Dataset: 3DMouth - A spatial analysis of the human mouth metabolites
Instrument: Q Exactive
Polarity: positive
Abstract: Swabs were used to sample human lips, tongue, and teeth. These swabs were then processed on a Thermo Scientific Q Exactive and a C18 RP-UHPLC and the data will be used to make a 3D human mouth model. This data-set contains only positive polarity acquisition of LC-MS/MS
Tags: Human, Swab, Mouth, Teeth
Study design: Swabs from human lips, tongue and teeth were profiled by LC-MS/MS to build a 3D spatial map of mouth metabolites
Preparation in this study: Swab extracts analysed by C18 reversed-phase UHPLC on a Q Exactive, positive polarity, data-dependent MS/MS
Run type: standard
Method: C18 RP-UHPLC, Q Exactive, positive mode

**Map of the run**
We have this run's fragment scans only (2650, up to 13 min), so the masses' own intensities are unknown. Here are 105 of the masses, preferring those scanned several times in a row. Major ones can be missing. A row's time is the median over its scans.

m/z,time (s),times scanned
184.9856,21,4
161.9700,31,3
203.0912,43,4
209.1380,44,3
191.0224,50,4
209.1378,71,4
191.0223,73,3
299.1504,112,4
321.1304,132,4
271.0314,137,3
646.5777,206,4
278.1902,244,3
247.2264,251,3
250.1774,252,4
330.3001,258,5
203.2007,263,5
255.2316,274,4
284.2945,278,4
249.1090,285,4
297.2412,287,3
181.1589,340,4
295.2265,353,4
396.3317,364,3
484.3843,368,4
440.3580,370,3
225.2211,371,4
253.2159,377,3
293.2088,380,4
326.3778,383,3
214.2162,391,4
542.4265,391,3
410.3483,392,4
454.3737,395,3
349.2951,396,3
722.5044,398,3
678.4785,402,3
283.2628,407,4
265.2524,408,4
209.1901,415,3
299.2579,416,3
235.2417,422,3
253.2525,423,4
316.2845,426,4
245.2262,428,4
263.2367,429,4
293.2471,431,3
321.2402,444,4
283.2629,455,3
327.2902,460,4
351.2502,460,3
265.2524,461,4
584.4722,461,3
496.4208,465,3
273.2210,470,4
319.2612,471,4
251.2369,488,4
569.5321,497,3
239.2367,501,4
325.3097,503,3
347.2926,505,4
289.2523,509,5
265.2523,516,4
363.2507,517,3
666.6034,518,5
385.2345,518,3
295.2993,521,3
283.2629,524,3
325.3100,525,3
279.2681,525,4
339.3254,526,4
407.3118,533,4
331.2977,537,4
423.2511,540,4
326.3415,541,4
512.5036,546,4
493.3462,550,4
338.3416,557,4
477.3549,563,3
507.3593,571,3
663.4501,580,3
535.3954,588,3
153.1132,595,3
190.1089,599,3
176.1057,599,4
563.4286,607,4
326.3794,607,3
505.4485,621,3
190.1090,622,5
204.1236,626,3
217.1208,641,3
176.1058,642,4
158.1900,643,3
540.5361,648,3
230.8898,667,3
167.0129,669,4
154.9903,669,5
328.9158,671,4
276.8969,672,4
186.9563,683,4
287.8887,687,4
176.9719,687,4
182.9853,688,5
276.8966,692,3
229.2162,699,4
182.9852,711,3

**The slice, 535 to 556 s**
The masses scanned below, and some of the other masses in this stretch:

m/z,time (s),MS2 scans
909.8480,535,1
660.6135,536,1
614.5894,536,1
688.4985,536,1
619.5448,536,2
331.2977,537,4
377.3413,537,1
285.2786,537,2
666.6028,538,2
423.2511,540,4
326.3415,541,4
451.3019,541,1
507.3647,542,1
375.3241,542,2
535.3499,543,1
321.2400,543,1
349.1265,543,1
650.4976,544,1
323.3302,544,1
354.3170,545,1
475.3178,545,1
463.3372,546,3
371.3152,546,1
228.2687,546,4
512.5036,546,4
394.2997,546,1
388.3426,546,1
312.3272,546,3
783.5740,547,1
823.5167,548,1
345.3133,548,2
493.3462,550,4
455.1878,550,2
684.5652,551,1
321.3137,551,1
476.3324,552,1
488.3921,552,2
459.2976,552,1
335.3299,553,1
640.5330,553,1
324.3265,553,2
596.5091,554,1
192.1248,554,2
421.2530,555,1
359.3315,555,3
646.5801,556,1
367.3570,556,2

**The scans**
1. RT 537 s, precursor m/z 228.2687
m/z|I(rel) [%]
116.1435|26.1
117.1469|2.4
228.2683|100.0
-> Ion formula C15H34N+; adduct and structure open. Confidence 1.00. Likely class: Organonitrogen compounds.
Peak assignments: m/z 228.2683 C15H34N+ (precursor) | m/z 116.1435 C7H18N+

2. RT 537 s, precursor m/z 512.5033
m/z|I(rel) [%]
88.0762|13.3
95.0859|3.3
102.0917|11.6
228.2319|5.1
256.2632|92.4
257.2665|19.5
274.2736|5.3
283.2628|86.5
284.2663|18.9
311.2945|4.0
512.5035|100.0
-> Ion formula C32H66NO3+; adduct and structure open. Confidence 0.99.
Peak assignments: m/z 512.5035 C32H66NO3+ (precursor) | m/z 311.2945 C20H39O2+ | m/z 283.2628 C18H35O2+ | m/z 274.2736 C16H36NO2+ | m/z 256.2632 C16H34NO+ | m/z 228.2319 C14H30NO+ | m/z 102.0917 C5H12NO+ | m/z 88.0762 C4H10NO+

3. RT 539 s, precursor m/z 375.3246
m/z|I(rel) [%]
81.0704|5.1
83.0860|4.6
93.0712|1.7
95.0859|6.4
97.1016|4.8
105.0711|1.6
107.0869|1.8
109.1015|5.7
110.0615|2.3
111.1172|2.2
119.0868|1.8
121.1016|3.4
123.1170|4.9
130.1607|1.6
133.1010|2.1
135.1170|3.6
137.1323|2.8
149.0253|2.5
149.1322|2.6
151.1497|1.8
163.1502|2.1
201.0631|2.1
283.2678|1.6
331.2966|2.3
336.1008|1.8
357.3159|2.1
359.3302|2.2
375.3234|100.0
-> Precursor loses H2O to 357.3159. Fragments with one fitting formula: 149.1322 C11H17+, 137.1323 C10H17+, 135.1170 C10H15+, 133.1010 C10H13+, 121.1016 C9H13+, 111.1172 C8H15+, 109.1015 C8H13+, 97.1016 C7H13+, 95.0859 C7H11+, 83.0860 C6H11+, 81.0704 C6H9+.

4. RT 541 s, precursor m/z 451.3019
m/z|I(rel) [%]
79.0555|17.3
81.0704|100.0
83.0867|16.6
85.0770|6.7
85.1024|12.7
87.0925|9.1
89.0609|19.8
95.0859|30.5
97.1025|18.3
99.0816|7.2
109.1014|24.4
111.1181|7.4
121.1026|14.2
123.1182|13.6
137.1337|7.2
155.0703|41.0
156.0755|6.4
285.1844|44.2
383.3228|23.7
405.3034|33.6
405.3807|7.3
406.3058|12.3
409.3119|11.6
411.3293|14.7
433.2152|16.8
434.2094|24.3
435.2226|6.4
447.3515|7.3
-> Fragments with one fitting formula: 155.0703 C8H11O3+, 109.1014 C8H13+, 95.0859 C7H11+, 81.0704 C6H9+.

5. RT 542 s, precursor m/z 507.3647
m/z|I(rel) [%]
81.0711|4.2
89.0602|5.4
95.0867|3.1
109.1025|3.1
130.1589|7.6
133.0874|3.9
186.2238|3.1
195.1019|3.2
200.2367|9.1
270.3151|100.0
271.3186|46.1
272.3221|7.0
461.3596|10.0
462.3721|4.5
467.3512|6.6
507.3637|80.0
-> Precursor loses CH2O2 to 461.3596. Fragments with one fitting formula: 130.1589 C8H20N+, 89.0602 C4H9O2+.

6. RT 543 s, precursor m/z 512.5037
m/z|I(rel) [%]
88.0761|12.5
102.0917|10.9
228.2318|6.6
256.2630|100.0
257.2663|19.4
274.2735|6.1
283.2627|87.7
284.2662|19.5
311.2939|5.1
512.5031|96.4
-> Ion formula C32H66NO3+; adduct and structure open. Confidence 0.99.
Peak assignments: m/z 512.5031 C32H66NO3+ (precursor) | m/z 311.2939 C20H39O2+ | m/z 283.2627 C18H35O2+ | m/z 274.2735 C16H36NO2+ | m/z 256.2630 C16H34NO+ | m/z 228.2318 C14H30NO+ | m/z 102.0917 C5H12NO+ | m/z 88.0761 C4H10NO+

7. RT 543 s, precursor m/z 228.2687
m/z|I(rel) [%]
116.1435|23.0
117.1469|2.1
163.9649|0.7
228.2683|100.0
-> Ion formula C15H34N+; adduct and structure open. Confidence 0.98. Likely class: Organonitrogen compounds.
Peak assignments: m/z 228.2683 C15H34N+ (precursor) | m/z 116.1435 C7H18N+

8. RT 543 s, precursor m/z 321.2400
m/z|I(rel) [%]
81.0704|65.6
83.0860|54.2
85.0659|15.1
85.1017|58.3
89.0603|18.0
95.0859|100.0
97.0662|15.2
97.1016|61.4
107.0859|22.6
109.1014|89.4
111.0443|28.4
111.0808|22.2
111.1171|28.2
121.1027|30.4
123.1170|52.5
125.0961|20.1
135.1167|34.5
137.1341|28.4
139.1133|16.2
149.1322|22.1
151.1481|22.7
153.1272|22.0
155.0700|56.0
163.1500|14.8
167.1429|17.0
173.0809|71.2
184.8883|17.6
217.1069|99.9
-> Fragments with one fitting formula: 151.1481 C11H19+, 125.0961 C8H13O+, 111.1171 C8H15+, 111.0808 C7H11O+, 111.0443 C6H7O2+, 109.1014 C8H13+, 107.0859 C8H11+, 97.1016 C7H13+, 95.0859 C7H11+, 89.0603 C4H9O2+, 85.1017 C6H13+, 83.0860 C6H11+, 81.0704 C6H9+. Often a marker: 89.0603 (polyethylene glycol unit); isomers are possible.

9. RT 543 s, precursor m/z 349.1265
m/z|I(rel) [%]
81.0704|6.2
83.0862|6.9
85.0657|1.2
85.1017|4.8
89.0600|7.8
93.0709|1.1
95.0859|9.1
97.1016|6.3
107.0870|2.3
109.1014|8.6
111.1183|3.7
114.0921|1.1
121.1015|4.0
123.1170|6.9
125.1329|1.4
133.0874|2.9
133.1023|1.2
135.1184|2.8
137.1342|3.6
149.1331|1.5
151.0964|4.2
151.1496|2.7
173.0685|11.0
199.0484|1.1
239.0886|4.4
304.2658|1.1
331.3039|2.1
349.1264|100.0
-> Fragments with one fitting formula: 149.1331 C11H17+, 125.1329 C9H17+, 121.1015 C9H13+, 114.0921 C6H12NO+, 109.1014 C8H13+, 97.1016 C7H13+, 95.0859 C7H11+, 89.0600 C4H9O2+, 85.1017 C6H13+, 83.0862 C6H11+, 81.0704 C6H9+. Often a marker: 89.0600 (polyethylene glycol unit); isomers are possible.

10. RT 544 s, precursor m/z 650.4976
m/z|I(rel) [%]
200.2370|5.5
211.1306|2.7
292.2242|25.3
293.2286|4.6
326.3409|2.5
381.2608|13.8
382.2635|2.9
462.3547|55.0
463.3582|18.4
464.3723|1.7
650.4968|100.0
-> Likely formula C36H69NO7 ([M+Na]+, ion C36H69NNaO7+). Confidence 0.94. Likely class: Fatty Acyls.
Peak assignments: m/z 650.4968 C36H69NNaO7+ (precursor) | m/z 462.3547 C26H49NNaO4+ | m/z 381.2608 C20H38NaO5+ | m/z 292.2242 C16H31NNaO2+ | m/z 211.1306 C10H20NaO3+ | m/z 200.2370 C13H30N+

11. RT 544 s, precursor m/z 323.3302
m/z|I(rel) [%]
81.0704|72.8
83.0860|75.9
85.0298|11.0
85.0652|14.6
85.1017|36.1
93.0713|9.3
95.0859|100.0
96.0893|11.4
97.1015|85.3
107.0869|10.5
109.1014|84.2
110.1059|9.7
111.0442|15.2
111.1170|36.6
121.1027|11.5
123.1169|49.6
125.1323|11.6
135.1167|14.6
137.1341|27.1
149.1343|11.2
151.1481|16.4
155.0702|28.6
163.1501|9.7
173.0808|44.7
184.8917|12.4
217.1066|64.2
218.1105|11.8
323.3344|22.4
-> Best ion formula, uncertain: C22H43O+. Confidence 0.85.
Peak assignments: m/z 323.3344 C22H43O+ (precursor) | m/z 151.1481 C11H19+ | m/z 135.1167 C10H15+ | m/z 125.1323 C9H17+ | m/z 111.1170 C8H15+ | m/z 109.1014 C8H13+ | m/z 97.1015 C7H13+ | m/z 95.0859 C7H11+ | m/z 85.1017 C6H13+ | m/z 85.0652 C5H9O+ | m/z 83.0860 C6H11+ | m/z 81.0704 C6H9+

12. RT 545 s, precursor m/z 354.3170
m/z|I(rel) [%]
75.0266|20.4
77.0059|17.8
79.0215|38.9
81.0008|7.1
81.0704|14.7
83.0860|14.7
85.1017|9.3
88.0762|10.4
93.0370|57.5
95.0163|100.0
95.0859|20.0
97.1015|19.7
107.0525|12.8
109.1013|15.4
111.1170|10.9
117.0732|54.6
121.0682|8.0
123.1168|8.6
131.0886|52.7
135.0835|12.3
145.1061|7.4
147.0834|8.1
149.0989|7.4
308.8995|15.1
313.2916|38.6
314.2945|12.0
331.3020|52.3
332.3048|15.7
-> Fragments with one fitting formula: 111.1170 C8H15+, 109.1013 C8H13+, 97.1015 C7H13+, 95.0859 C7H11+, 88.0762 C4H10NO+, 85.1017 C6H13+, 83.0860 C6H11+, 81.0704 C6H9+.

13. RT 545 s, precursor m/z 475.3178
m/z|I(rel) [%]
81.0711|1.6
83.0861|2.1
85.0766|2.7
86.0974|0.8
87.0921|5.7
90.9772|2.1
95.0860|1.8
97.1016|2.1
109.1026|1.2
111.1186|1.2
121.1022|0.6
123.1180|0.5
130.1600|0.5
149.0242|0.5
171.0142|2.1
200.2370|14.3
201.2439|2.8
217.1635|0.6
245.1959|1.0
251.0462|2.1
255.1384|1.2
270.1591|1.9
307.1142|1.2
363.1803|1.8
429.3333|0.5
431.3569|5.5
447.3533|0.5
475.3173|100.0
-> Fragments with one fitting formula: 97.1016 C7H13+, 95.0860 C7H11+, 87.0921 C4H11N2+, 85.0766 C4H9N2+, 83.0861 C6H11+.

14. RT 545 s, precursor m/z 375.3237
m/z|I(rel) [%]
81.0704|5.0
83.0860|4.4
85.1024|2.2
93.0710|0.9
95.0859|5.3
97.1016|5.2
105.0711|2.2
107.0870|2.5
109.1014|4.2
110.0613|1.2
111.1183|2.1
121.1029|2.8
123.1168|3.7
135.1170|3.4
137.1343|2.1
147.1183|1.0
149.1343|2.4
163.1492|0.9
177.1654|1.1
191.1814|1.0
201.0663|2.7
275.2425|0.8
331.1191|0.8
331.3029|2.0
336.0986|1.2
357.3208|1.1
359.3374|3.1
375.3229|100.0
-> Fragments with one fitting formula: 135.1170 C10H15+, 109.1014 C8H13+, 97.1016 C7H13+, 95.0859 C7H11+, 83.0860 C6H11+, 81.0704 C6H9+.

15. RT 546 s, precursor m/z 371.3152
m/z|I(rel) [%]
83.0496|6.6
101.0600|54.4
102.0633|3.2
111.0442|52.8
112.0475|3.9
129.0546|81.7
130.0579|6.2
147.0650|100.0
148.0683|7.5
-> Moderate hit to Di(2-ethylhexyl) adipate, CCCCC(CC)COC(=O)CCCCC(=O)OCC(CC)CCCC; C22H42O4 as [M+H]+. The formula is firmer than the structure. (Lipids and lipid-like molecules / Fatty Acyls).
Peak assignments: m/z 147.0650 C6H11O4+ | m/z 129.0546 C6H9O3+ | m/z 111.0442 C6H7O2+ | m/z 101.0600 C5H9O2+

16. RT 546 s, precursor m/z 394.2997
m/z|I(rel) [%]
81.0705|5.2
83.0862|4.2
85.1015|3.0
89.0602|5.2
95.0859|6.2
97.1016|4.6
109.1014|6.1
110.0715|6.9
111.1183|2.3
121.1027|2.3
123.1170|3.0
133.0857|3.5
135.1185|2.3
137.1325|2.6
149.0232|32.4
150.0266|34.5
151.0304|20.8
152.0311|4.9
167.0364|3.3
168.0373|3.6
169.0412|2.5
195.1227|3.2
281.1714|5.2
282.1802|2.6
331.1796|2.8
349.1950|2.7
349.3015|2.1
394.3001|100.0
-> Fragments with one fitting formula: 137.1325 C10H17+, 110.0715 C5H8N3+, 109.1014 C8H13+, 97.1016 C7H13+, 95.0859 C7H11+, 89.0602 C4H9O2+, 85.1015 C6H13+, 83.0862 C6H11+, 81.0705 C6H9+. Often a marker: 110.0715 (histidine immonium); isomers are possible.

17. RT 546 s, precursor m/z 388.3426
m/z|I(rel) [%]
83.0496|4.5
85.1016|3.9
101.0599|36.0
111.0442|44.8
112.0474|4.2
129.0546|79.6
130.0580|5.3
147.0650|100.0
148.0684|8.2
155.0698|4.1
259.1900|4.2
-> Elutes with scan 15, and together they fit one molecule, C22H42O4, as [M+H]+ there and [M+NH4]+ here. Likely Di(2-ethylhexyl) adipate, CCCCC(CC)COC(=O)CCCCC(=O)OCC(CC)CCCC (C22H42O4, [M+NH4]+). Confidence 0.90. Likely class: Fatty Acyls.
Peak assignments: m/z 259.1900 C14H27O4+ | m/z 155.0698 C8H11O3+ | m/z 147.0650 C6H11O4+ | m/z 129.0546 C6H9O3+ | m/z 111.0442 C6H7O2+ | m/z 101.0599 C5H9O2+ | m/z 83.0496 C5H7O+
Possible structures for C22H42O4 [M+NH4]+ (probability): Di(2-ethylhexyl) adipate, CCCCC(CC)COC(=O)CCCCC(=O)OCC(CC)CCCC 90% | other 10%

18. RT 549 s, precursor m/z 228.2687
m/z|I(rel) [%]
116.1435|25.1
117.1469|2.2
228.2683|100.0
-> Ion formula C15H34N+; adduct and structure open. Confidence 1.00. Likely class: Organonitrogen compounds.
Peak assignments: m/z 228.2683 C15H34N+ (precursor) | m/z 116.1435 C7H18N+

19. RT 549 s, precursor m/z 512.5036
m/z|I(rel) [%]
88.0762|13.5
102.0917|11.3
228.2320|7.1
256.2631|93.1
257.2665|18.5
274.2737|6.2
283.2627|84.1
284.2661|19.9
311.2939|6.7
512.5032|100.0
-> Ion formula C32H66NO3+; adduct and structure open. Confidence 0.99.
Peak assignments: m/z 512.5032 C32H66NO3+ (precursor) | m/z 311.2939 C20H39O2+ | m/z 283.2627 C18H35O2+ | m/z 274.2737 C16H36NO2+ | m/z 256.2631 C16H34NO+ | m/z 228.2320 C14H30NO+ | m/z 102.0917 C5H12NO+ | m/z 88.0762 C4H10NO+

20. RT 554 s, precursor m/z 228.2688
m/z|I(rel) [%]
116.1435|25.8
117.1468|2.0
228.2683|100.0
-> Ion formula C15H34N+; adduct and structure open. Confidence 0.98. Likely class: Organonitrogen compounds.
Peak assignments: m/z 228.2683 C15H34N+ (precursor) | m/z 116.1435 C7H18N+

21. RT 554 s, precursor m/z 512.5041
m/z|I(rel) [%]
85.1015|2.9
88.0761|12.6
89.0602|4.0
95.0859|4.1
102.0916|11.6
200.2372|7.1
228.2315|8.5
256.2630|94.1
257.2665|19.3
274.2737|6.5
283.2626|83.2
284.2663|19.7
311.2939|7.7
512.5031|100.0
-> Ion formula C32H66NO3+; adduct and structure open. Confidence 0.99.
Peak assignments: m/z 512.5031 C32H66NO3+ (precursor) | m/z 311.2939 C20H39O2+ | m/z 283.2626 C18H35O2+ | m/z 274.2737 C16H36NO2+ | m/z 256.2630 C16H34NO+ | m/z 200.2372 C13H30N+ | m/z 102.0916 C5H12NO+ | m/z 95.0859 C7H11+ | m/z 88.0761 C4H10NO+

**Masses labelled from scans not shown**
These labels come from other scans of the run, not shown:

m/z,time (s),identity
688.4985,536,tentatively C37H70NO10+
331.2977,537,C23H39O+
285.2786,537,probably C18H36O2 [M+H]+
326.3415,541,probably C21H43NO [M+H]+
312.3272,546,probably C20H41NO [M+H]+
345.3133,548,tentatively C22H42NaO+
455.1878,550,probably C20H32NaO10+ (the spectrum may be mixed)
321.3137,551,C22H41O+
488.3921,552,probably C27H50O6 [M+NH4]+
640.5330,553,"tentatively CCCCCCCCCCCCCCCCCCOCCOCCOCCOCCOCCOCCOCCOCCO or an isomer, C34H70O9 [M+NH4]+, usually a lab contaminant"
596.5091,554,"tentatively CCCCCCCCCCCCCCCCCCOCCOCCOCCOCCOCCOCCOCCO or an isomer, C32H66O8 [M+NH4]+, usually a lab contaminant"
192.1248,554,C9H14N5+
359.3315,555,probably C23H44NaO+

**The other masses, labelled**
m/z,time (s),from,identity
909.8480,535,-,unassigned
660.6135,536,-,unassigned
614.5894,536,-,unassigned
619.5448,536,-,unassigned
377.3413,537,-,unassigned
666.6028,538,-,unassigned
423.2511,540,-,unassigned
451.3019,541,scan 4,unassigned
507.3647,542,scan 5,unassigned
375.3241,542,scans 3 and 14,unassigned
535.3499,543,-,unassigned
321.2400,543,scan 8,unassigned
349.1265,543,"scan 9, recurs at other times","unassigned (perhaps background, or a peak's tail)"
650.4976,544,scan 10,probably C36H69NO7 [M+Na]+
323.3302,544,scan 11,tentatively C22H43O+
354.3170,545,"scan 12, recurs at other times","unassigned (perhaps background, or a peak's tail)"
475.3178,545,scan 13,unassigned
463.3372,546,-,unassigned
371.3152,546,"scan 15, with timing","probably [M+H]+ of the molecule that gives 388.3426 (likely Di(2-ethylhexyl) adipate), usually a lab contaminant"
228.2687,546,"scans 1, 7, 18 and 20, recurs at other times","C15H34N+ (perhaps background, or a peak's tail)"
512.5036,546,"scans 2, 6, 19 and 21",C32H66NO3+
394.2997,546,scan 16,unassigned
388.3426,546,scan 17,"likely Di(2-ethylhexyl) adipate, C22H42O4 [M+NH4]+, usually a lab contaminant"
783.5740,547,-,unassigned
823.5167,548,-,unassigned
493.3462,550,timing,probably [M+Na]+ of the molecule that gives 488.3921 (C27H50O6)
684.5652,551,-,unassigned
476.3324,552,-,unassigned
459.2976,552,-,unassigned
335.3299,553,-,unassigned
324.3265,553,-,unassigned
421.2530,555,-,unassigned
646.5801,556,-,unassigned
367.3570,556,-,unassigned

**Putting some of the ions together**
- At 546 s, 2 masses probably come from one molecule, likely Di(2-ethylhexyl) adipate (C22H42O4), usually a lab contaminant: 388.3426 [M+NH4]+ and 371.3152 [M+H]+.
- At 552 s, 2 masses probably come from one molecule, C27H50O6: 488.3921 [M+NH4]+ and 493.3462 [M+Na]+.